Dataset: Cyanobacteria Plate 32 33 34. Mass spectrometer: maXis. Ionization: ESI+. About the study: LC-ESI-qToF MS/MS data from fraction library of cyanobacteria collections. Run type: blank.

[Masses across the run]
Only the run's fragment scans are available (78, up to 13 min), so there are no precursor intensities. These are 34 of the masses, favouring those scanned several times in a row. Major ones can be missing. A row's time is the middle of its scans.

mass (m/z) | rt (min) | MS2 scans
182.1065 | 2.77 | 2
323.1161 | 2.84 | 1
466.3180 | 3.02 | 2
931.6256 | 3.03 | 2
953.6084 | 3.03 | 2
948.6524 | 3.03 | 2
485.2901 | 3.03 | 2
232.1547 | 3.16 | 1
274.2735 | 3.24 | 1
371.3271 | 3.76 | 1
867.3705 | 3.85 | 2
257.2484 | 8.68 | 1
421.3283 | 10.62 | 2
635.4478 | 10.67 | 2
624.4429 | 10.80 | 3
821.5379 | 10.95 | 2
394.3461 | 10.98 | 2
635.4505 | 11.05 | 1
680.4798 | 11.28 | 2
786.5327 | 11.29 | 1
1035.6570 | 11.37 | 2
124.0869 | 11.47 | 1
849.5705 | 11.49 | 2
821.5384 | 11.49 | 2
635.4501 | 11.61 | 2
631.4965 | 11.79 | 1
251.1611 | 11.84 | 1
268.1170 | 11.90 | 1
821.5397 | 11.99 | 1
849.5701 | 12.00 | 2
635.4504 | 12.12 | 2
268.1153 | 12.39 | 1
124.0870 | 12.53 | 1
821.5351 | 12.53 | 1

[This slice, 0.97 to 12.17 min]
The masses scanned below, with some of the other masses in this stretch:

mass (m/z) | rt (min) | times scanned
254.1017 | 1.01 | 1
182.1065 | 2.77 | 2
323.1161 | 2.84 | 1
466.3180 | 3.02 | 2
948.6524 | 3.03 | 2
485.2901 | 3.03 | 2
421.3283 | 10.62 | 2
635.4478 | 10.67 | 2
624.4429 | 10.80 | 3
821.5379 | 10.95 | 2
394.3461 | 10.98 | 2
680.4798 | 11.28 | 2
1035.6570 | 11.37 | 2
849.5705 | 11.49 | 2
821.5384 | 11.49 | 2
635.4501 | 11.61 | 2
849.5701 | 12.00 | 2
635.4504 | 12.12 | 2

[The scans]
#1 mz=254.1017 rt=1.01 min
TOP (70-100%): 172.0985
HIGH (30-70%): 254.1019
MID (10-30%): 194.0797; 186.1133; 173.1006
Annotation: Tentative composition C10H17NNaO5+. This scan alone may not settle the call.

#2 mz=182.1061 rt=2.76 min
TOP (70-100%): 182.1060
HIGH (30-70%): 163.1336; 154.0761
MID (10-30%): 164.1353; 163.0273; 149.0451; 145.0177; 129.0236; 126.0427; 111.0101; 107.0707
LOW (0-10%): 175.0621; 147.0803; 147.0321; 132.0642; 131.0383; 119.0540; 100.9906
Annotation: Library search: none. No formula scored well. Mass differences fit C4H8 to 126.0427.

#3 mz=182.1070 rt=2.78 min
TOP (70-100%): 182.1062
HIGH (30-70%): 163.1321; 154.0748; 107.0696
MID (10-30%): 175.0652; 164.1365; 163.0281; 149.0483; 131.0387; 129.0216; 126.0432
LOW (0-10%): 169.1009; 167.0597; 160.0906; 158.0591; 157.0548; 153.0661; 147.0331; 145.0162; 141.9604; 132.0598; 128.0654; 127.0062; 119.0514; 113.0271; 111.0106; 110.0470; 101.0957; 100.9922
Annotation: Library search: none. No formula scored well. Mass differences fit C2H4 to 154.0748, C4H8 to 126.0432. Low-mass fragments fit 169.1009 C13H13+.

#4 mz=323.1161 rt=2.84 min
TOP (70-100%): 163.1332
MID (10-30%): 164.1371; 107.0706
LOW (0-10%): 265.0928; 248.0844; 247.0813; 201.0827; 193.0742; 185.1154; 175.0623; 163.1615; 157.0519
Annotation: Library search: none. No formula scored well. Low-mass fragments fit 163.1332 C8H19O3+, 107.0706 C4H11O3+.

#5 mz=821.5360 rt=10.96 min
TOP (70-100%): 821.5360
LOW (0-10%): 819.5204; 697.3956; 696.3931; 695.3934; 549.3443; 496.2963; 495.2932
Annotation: Tentative composition C46H77O12+. Another ion of the same compound would help confirm this.

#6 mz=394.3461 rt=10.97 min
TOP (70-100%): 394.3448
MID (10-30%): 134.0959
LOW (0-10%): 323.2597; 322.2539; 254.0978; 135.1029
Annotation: Likely DODPA, CC(C)(C)CC(C)(C)c1ccc(Nc2ccc(C(C)(C)CC(C)(C)C)cc2)cc1 (C28H43N, [M+H]+). Class: Benzene and substituted derivatives.
Structure candidates for C28H43N [M+H]+, most likely first: DODPA, CC(C)(C)CC(C)(C)c1ccc(Nc2ccc(C(C)(C)CC(C)(C)C)cc2)cc1 0.77 | CCC(C)CC(C)(C)c1ccc(Nc2ccc(C(C)(C)CC(C)(C)C)cc2)cc1 0.07 | CCCCCC(C)(C)c1ccc(Nc2ccc(C(C)(C)CCCCC)cc2)cc1 0.03 | none of these 0.13
Fragment ions: 394.3448 C28H44N+ precursor | 323.2597 C23H33N+• | 322.2539 C23H32N+ (loss of C5H12) | 134.0959 C9H12N+

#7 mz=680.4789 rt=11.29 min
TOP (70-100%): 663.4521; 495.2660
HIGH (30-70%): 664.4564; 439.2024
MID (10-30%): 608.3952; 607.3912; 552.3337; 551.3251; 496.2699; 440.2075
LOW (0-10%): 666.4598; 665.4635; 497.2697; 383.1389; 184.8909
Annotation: Likely Tris(2,4-di-tert-butylphenyl)phosphate, CC(C)(C)c1ccc(OP(=O)(Oc2ccc(C(C)(C)C)cc2C(C)(C)C)Oc2ccc(C(C)(C)C)cc2C(C)(C)C)c(C(C)(C)C)c1 (C42H63O4P, [M+NH4]+). Class: Organic phosphoric acids and derivatives.
Structure candidates for C42H63O4P [M+NH4]+, most likely first: Tris(2,4-di-tert-butylphenyl)phosphate, CC(C)(C)c1ccc(OP(=O)(Oc2ccc(C(C)(C)C)cc2C(C)(C)C)Oc2ccc(C(C)(C)C)cc2C(C)(C)C)c(C(C)(C)C)c1 0.84 | none of these 0.16
Fragment ions: 663.4521 C42H64O4P+ (loss of NH3) | 608.3952 C38H57O4P+• | 607.3912 C38H56O4P+ (loss of C4H11N) | 552.3337 C34H49O4P+• | 551.3251 C34H48O4P+ (loss of C8H19N) | 495.2660 C30H40O4P+ (loss of C12H27N) | 439.2024 C26H32O4P+ | 383.1389 C22H24O4P+

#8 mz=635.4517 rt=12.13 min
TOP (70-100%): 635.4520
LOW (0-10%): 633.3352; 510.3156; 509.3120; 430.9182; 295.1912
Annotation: Ion formula C35H64NaO8+; adduct and structure open. This scan alone may not settle the call.

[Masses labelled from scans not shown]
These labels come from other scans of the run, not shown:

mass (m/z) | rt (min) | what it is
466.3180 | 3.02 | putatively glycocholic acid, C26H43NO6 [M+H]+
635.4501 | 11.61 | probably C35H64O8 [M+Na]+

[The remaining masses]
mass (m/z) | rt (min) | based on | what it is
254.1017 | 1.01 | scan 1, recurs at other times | tentatively C10H17NNaO5+ (perhaps background, or a peak's tail)
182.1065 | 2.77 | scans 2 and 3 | no label
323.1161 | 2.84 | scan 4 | no label
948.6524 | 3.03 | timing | probably [2M+NH4]+ of the molecule that gives 466.3180 (putatively glycocholic acid)
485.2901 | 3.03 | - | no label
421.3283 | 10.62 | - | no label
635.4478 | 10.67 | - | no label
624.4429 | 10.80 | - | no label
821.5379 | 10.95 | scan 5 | tentatively C46H77O12+
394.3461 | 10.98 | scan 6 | likely DODPA, C28H43N [M+H]+, usually a lab contaminant
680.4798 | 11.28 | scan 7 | likely Tris(2,4-di-tert-butylphenyl)phosphate, C42H63O4P [M+NH4]+, usually a lab contaminant
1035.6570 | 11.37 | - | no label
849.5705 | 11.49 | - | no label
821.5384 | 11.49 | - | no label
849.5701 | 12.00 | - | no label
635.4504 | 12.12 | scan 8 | probably C35H64NaO8+

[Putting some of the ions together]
- At 3.02 min, 2 masses probably come from one molecule, putatively glycocholic acid (C26H43NO6): 466.3180 [M+H]+ and 948.6524 [2M+NH4]+.